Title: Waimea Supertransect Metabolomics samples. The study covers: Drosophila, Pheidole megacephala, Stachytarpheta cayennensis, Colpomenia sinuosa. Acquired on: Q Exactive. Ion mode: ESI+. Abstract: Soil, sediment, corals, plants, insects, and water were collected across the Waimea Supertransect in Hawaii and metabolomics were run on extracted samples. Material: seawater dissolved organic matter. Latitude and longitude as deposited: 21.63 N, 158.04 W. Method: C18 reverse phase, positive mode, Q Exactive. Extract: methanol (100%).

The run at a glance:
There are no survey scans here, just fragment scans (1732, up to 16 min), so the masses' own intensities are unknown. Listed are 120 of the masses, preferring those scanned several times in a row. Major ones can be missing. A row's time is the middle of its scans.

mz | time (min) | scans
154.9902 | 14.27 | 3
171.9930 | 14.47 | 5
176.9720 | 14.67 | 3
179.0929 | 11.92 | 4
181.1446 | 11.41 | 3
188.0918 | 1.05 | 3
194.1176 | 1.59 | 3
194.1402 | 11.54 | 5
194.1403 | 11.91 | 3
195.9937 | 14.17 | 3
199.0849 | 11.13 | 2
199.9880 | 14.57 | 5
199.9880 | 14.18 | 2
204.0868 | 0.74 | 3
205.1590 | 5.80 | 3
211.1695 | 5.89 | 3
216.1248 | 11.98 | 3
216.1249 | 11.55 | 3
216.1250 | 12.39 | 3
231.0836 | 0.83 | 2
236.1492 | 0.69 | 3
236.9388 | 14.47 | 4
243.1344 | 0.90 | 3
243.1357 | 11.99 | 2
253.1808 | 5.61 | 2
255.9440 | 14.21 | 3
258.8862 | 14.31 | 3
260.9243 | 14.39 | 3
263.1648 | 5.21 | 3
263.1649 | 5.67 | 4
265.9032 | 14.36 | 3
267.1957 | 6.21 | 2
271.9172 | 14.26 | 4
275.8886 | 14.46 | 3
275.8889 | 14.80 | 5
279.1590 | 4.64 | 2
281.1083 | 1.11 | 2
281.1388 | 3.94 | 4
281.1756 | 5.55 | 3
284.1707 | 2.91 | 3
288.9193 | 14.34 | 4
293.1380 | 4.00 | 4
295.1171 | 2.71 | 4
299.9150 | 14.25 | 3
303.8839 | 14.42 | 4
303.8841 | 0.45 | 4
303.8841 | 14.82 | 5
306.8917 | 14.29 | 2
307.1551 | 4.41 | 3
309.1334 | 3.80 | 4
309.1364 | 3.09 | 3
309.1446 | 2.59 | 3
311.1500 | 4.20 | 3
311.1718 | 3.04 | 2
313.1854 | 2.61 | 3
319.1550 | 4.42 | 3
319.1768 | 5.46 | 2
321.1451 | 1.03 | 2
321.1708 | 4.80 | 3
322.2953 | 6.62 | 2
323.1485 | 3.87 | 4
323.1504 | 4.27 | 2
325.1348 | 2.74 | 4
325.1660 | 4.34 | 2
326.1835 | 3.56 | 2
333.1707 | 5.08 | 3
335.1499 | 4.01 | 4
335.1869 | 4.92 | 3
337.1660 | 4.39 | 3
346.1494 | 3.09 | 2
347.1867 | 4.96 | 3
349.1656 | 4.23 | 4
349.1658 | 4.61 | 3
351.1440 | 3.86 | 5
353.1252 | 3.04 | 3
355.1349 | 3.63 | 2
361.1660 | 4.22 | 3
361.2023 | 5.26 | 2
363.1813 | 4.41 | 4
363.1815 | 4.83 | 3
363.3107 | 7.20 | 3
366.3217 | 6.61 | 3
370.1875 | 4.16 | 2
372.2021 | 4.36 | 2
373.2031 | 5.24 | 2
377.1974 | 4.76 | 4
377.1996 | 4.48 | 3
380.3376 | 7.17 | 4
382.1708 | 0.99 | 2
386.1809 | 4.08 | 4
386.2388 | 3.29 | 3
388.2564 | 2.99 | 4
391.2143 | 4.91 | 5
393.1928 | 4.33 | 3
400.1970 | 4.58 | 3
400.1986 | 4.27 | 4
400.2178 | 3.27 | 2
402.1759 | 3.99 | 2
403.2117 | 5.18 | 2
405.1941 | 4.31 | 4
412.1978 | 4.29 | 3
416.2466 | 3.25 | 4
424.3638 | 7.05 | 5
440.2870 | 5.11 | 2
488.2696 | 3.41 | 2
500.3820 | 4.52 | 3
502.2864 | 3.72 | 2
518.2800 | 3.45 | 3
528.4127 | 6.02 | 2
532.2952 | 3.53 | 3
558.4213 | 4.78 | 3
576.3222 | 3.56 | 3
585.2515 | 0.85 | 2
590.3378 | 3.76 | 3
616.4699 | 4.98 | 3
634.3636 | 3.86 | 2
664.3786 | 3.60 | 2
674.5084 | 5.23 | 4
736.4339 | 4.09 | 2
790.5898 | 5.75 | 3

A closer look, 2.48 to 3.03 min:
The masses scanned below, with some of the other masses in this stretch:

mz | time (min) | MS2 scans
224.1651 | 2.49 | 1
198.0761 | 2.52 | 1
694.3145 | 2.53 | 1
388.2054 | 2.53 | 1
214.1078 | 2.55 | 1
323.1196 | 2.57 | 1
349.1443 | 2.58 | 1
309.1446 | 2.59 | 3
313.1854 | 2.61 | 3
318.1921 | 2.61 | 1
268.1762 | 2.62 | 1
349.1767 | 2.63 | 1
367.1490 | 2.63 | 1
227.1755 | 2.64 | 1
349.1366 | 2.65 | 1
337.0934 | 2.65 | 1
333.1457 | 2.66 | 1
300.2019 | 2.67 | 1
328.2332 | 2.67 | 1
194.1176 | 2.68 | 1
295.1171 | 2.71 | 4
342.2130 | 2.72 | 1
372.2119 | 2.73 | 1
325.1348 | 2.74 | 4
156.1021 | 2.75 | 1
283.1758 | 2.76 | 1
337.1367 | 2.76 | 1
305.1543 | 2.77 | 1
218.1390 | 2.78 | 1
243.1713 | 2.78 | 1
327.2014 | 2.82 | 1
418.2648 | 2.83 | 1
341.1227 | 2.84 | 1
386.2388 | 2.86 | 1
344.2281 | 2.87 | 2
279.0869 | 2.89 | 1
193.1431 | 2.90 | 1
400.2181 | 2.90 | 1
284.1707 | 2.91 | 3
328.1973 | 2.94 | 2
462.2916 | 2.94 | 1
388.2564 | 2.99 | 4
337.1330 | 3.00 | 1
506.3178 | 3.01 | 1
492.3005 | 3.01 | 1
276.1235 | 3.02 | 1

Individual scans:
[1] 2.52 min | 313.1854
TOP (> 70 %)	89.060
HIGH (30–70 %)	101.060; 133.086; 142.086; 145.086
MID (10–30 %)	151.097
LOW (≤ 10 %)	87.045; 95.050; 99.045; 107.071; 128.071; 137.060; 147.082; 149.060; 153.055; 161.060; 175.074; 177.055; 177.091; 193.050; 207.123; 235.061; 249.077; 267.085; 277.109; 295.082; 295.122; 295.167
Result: Ion C13H29O8+, likely [M+H]+ of C13H28O8; structure open.
Peak formulas, by exact mass: m/z 87.045 C4H7O2+ | m/z 89.060 C4H9O2+ | m/z 95.050 C6H7O+ | m/z 99.045 C5H7O2+ | m/z 101.060 C5H9O2+ | m/z 107.071 C4H11O3+ | m/z 133.086 C6H13O3+ | m/z 137.060 C8H9O2+ | m/z 145.086 C7H13O3+ | m/z 147.082 C10H11O+ | m/z 149.060 C9H9O2+ | m/z 151.097 C6H15O4+ | m/z 153.055 C8H9O3+ | m/z 161.060 C10H9O2+ | m/z 207.123 C9H19O5+

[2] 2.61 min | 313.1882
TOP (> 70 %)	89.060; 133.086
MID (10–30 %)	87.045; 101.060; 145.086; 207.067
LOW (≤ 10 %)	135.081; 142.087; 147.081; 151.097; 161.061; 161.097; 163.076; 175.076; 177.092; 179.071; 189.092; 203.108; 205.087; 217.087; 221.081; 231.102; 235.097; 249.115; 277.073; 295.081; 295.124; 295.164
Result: By mass alone: 135.081 C9H11O+, 101.060 C5H9O2+, 89.060 C4H9O2+, 87.045 C4H7O2+. Possible markers: 89.060 (polyethylene glycol unit).

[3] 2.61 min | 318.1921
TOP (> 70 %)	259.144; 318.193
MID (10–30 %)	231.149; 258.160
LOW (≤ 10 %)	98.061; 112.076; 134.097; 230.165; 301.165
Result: Ion C16H24N5O2+, likely [M+H]+ of C16H23N5O2; structure open.
Peak formulas, by exact mass: m/z 98.061 C5H8NO+ | m/z 112.076 C6H10NO+ | m/z 134.097 C9H12N+ | m/z 230.165 C14H20N3+ | m/z 231.149 C14H19N2O+ | m/z 258.160 C15H20N3O+ | m/z 259.144 C15H19N2O2+ | m/z 318.193 C16H24N5O2+ (precursor)

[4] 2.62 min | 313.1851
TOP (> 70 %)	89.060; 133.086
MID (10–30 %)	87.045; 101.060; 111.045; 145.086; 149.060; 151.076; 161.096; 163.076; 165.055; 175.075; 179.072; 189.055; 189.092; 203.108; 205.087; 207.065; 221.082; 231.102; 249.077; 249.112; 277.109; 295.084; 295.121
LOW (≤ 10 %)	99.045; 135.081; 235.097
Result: By mass alone: 111.045 C6H7O2+, 99.045 C5H7O2+, 89.060 C4H9O2+, 87.045 C4H7O2+. Possible markers: 89.060 (polyethylene glycol unit). Ranked ion formulas (unconfirmed): C13H29O8+ 0.24.

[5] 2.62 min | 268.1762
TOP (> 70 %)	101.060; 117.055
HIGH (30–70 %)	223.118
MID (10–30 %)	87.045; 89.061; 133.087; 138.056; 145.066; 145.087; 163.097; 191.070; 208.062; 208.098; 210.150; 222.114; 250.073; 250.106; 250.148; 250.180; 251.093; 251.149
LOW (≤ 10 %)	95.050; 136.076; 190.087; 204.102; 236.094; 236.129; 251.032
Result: Tentative composition C11H26NO6+.
Peak formulas, by exact mass: m/z 87.045 C4H7O2+ | m/z 89.061 C4H9O2+ | m/z 95.050 C6H7O+ | m/z 101.060 C5H9O2+ | m/z 117.055 C5H9O3+ | m/z 133.087 C6H13O3+ | m/z 136.076 C8H10NO+ | m/z 138.056 C7H8NO2+ | m/z 145.066 C10H9O+ | m/z 145.087 C7H13O3+ | m/z 163.097 C7H15O4+ | m/z 223.118 C9H19O6+ | m/z 251.149 C11H23O6+

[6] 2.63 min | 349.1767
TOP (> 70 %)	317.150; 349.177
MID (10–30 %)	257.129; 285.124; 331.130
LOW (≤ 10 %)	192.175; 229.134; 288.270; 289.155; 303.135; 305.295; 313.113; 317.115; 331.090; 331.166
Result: Ion C18H25N2O5+, likely [M+H]+ of C18H24N2O5; structure open.
Peak formulas, by exact mass: m/z 192.175 C13H22N+ | m/z 229.134 C14H17N2O+ | m/z 257.129 C15H17N2O2+ | m/z 285.124 C16H17N2O3+ | m/z 289.155 C16H21N2O3+ | m/z 303.135 C16H19N2O4+ | m/z 317.150 C17H21N2O4+ | m/z 331.166 C18H23N2O4+ | m/z 349.177 C18H25N2O5+ (precursor)

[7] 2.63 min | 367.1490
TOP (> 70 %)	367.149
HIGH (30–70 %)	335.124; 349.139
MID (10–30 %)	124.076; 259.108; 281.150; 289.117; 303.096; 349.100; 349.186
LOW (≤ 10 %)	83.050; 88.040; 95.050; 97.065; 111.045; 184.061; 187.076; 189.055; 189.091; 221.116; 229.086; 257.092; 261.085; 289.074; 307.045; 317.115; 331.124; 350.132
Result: Losses from the precursor: H2O to 349.139, CH4O to 335.124, C3H2O3 to 281.150. By mass alone: 124.076 C7H10NO+, 111.045 C6H7O2+, 97.065 C6H9O+, 95.050 C6H7O+, 88.040 C3H6NO2+, 83.050 C5H7O+. Ranked ion formulas (unconfirmed): C17H23N2O7+ 0.20; C15H24N2NaO7+ 0.09.

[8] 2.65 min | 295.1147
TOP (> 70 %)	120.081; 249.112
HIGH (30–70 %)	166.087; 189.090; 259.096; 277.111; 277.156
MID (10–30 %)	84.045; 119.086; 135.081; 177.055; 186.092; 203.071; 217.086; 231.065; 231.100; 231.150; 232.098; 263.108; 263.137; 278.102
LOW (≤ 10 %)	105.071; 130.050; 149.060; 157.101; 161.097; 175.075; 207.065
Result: Ion C11H15N6O4+, likely [M+H]+ of C11H14N6O4; structure open. This scan alone may not settle the call.
Possible structures for C11H14N6O4 [M+H]+ (probability): COC(=O)C(NC(=O)Nc1ncnc2nc[nH]c12)C(C)O (in silico): 17% | other: 83%
Peak formulas, by exact mass: m/z 84.045 C4H6NO+ | m/z 120.081 C8H10N+ | m/z 130.050 C5H8NO3+ | m/z 189.090 C10H11N3O+• | m/z 203.071 C10H9N3O2+• | m/z 231.100 C10H11N6O+ | m/z 249.112 C10H13N6O2+ | m/z 259.096 C11H11N6O2+

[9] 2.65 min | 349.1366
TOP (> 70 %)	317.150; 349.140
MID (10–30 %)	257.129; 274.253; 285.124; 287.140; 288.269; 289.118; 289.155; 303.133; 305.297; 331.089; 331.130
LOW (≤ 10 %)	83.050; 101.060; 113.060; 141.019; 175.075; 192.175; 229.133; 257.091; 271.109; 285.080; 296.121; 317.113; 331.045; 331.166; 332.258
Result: Losses from the precursor: C2H4O2 to 289.118. By mass alone: 141.019 C6H5O4+, 113.060 C6H9O2+, 101.060 C5H9O2+, 83.050 C5H7O+.

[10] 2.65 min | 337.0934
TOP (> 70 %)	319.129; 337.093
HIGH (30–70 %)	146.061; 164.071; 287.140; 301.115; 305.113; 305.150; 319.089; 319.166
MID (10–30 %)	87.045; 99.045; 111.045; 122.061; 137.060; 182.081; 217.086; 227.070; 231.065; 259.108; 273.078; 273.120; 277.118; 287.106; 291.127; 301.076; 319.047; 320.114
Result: Losses from the precursor: CH2O2 + H2O to 273.078. By mass alone: 122.061 C7H8NO+, 111.045 C6H7O2+, 99.045 C5H7O2+, 87.045 C4H7O2+.

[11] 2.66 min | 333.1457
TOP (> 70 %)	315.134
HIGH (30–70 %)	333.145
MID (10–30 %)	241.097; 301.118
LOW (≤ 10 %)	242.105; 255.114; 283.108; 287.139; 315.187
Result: Ion C17H21N2O5+, likely [M+H]+ of C17H20N2O5; structure open.
Peak formulas, by exact mass: m/z 241.097 C14H13N2O2+ | m/z 255.114 C15H15N2O2+ | m/z 283.108 C16H15N2O3+ | m/z 287.139 C16H19N2O3+ | m/z 301.118 C16H17N2O4+ | m/z 315.134 C17H19N2O4+ | m/z 333.145 C17H21N2O5+ (precursor)

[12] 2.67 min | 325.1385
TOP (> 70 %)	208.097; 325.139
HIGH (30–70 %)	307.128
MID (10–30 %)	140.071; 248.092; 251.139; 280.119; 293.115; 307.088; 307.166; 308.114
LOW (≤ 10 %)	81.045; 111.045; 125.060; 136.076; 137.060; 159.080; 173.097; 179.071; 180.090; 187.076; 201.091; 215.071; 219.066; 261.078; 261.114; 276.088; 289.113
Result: Ion formula C15H21N2O6+; adduct and structure open. This scan alone may not settle the call.
Peak formulas, by exact mass: m/z 81.045 C4H5N2+ | m/z 111.045 C6H7O2+ | m/z 125.060 C7H9O2+ | m/z 136.076 C8H10NO+ | m/z 137.060 C8H9O2+ | m/z 140.071 C7H10NO2+ | m/z 173.097 C12H13O+ | m/z 179.071 C10H11O3+ | m/z 187.076 C12H11O2+ | m/z 208.097 C11H14NO3+ | m/z 215.071 C13H11O3+ | m/z 219.066 C12H11O4+ | m/z 248.092 C13H14NO4+ | m/z 251.139 C13H19N2O3+ | m/z 261.078 C14H13O5+ | m/z 276.088 C14H14NO5+ | m/z 280.119 C14H18NO5+ | m/z 293.115 C14H17N2O5+ | m/z 308.114 C15H18NO6+ | m/z 325.139 C15H21N2O6+ (precursor)

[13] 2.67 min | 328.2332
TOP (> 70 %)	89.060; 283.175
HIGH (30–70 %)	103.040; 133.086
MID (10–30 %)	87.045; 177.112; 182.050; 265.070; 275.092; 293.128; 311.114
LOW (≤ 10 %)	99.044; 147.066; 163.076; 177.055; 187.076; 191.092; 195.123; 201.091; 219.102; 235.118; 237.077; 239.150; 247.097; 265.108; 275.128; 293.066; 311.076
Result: Ion C14H34NO7+, likely [M+NH4]+ of C14H30O7; structure open.
Peak formulas, by exact mass: m/z 87.045 C4H7O2+ | m/z 89.060 C4H9O2+ | m/z 99.044 C5H7O2+ | m/z 103.040 C4H7O3+ | m/z 133.086 C6H13O3+ | m/z 147.066 C6H11O4+ | m/z 163.076 C10H11O2+ | m/z 177.112 C8H17O4+ | m/z 195.123 C8H19O5+ | m/z 239.150 C10H23O6+ | m/z 283.175 C12H27O7+

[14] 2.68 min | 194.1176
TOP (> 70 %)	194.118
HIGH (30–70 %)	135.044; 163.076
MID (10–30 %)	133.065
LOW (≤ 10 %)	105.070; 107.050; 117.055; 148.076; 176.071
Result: [M+H]+ of 3,4-Methylenedioxy-N-methylamphetamine (MDMA) (C11H15NO2); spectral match. CNC(C)Cc1ccc2c(c1)OCO2 Could also be CCC(=O)NCCc1ccc(O)cc1.
Peak formulas, by exact mass: m/z 105.070 C8H9+ | m/z 133.065 C9H9O+ | m/z 135.044 C8H7O2+ | m/z 163.076 C10H11O2+ | m/z 194.118 C11H16NO2+ (precursor)

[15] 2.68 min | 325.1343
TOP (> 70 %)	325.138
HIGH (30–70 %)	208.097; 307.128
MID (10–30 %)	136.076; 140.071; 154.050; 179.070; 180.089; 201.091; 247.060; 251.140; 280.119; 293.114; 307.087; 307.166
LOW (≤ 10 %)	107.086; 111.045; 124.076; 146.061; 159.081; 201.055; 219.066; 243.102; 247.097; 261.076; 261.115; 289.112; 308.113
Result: By mass alone: 136.076 C8H10NO+, 111.045 C6H7O2+, 107.086 C8H11+. Possible markers: 136.076 (tyrosine immonium).

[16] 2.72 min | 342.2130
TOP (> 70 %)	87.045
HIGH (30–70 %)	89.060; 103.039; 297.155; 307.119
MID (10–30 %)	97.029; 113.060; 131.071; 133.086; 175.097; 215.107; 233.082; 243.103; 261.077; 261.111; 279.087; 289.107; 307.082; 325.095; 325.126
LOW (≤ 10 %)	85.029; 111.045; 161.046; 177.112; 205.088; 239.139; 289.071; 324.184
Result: Ion C14H32NO8+, likely [M+NH4]+ of C14H28O8; structure open.
Peak formulas, by exact mass: m/z 85.029 C4H5O2+ | m/z 87.045 C4H7O2+ | m/z 89.060 C4H9O2+ | m/z 97.029 C5H5O2+ | m/z 103.039 C4H7O3+ | m/z 111.045 C6H7O2+ | m/z 113.060 C6H9O2+ | m/z 131.071 C6H11O3+ | m/z 133.086 C6H13O3+ | m/z 161.046 C6H9O5+ | m/z 175.097 C8H15O4+ | m/z 177.112 C8H17O4+ | m/z 297.155 C12H25O8+

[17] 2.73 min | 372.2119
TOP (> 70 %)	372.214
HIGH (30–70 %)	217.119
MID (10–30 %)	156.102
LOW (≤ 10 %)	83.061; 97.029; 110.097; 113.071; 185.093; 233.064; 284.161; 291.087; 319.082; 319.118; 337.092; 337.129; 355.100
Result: By mass alone: 113.071 C5H9N2O+, 110.097 C7H12N+, 83.061 C4H7N2+.

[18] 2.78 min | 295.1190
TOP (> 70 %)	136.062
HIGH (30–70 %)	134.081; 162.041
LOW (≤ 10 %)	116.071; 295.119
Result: Tentative composition C15H19O6+. This scan alone may not settle the call. Some main peaks are unassigned, so the spectrum may be mixed.

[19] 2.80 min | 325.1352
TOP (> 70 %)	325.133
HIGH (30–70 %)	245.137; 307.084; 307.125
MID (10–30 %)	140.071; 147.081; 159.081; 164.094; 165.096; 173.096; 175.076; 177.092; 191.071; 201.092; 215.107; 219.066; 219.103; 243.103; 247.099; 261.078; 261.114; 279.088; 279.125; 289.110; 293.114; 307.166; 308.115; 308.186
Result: Losses from the precursor: H2O to 307.125. By mass alone: 140.071 C7H10NO2+.

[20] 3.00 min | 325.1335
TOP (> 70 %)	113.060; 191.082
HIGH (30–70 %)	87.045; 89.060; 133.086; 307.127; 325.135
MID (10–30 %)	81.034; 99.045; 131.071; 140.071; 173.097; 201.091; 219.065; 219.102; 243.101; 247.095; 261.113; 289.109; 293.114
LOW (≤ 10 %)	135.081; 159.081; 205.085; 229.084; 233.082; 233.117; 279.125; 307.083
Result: Ranked ion formulas (unconfirmed): C14H21N4O3S+ 0.53. Top candidate: [M+H]+ of C14H20N4O3S. If C14H21N4O3S+: assigned product ions: 191.082 C10H11N2O2+, 173.097 C12H13O+, 159.081 C11H11O+, 140.071 C7H10NO2+, 135.081 C9H11O+, 131.071 C6H11O3+, 113.060 C6H9O2+, 99.045 C5H7O2+, 87.045 C4H7O2+, 81.034 C5H5O+.

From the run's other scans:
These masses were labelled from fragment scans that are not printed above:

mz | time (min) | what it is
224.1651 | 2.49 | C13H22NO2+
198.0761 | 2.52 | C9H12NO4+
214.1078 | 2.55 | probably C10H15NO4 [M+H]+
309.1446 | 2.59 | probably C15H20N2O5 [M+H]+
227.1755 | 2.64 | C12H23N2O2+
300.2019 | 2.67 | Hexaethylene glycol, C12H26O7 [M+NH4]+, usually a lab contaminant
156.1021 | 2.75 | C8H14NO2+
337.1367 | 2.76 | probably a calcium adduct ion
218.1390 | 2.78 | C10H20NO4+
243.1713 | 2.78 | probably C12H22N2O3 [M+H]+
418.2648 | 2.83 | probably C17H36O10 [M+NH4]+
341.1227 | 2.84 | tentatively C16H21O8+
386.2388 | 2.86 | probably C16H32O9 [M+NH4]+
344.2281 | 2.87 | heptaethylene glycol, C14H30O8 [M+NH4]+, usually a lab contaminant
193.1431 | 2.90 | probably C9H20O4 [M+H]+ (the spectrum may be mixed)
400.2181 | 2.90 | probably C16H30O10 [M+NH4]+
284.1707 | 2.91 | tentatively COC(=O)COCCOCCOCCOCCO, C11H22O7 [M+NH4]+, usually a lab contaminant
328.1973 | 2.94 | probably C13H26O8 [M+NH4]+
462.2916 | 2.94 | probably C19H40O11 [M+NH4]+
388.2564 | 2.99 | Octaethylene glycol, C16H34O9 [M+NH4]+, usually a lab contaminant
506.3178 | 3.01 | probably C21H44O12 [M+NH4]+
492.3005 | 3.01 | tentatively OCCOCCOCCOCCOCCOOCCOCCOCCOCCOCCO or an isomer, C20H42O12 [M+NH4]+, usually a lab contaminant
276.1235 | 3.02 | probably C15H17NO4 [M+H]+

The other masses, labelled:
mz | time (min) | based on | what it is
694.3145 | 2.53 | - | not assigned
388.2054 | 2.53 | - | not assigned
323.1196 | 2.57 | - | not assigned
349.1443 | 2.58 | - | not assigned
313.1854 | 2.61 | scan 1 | probably C13H28O8 [M+H]+
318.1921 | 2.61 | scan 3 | probably C16H23N5O2 [M+H]+
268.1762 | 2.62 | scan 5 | tentatively C11H26NO6+
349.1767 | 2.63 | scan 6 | probably C18H24N2O5 [M+H]+
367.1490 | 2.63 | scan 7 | not assigned
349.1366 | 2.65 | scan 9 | not assigned
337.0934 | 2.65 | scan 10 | not assigned
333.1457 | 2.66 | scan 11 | probably C17H20N2O5 [M+H]+
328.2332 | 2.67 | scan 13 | probably C14H30O7 [M+NH4]+
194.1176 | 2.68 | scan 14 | putatively 3,4-Methylenedioxy-N-methylamphetamine (MDMA) or an isomer, C11H15NO2 [M+H]+
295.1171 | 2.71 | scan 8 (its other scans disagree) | probably C11H14N6O4 [M+H]+
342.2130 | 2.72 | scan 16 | probably C14H28O8 [M+NH4]+
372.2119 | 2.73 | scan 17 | not assigned
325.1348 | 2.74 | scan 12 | probably C15H21N2O6+
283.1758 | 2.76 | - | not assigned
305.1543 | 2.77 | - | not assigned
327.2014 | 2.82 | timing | probably [M+H]+ of the molecule that gives 344.2281 (heptaethylene glycol), usually a lab contaminant
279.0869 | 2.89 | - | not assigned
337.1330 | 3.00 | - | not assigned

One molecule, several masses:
- At 2.87 min, 2 masses probably come from one molecule, heptaethylene glycol (C14H30O8), usually a lab contaminant: 344.2281 [M+NH4]+ and 327.2014 [M+H]+.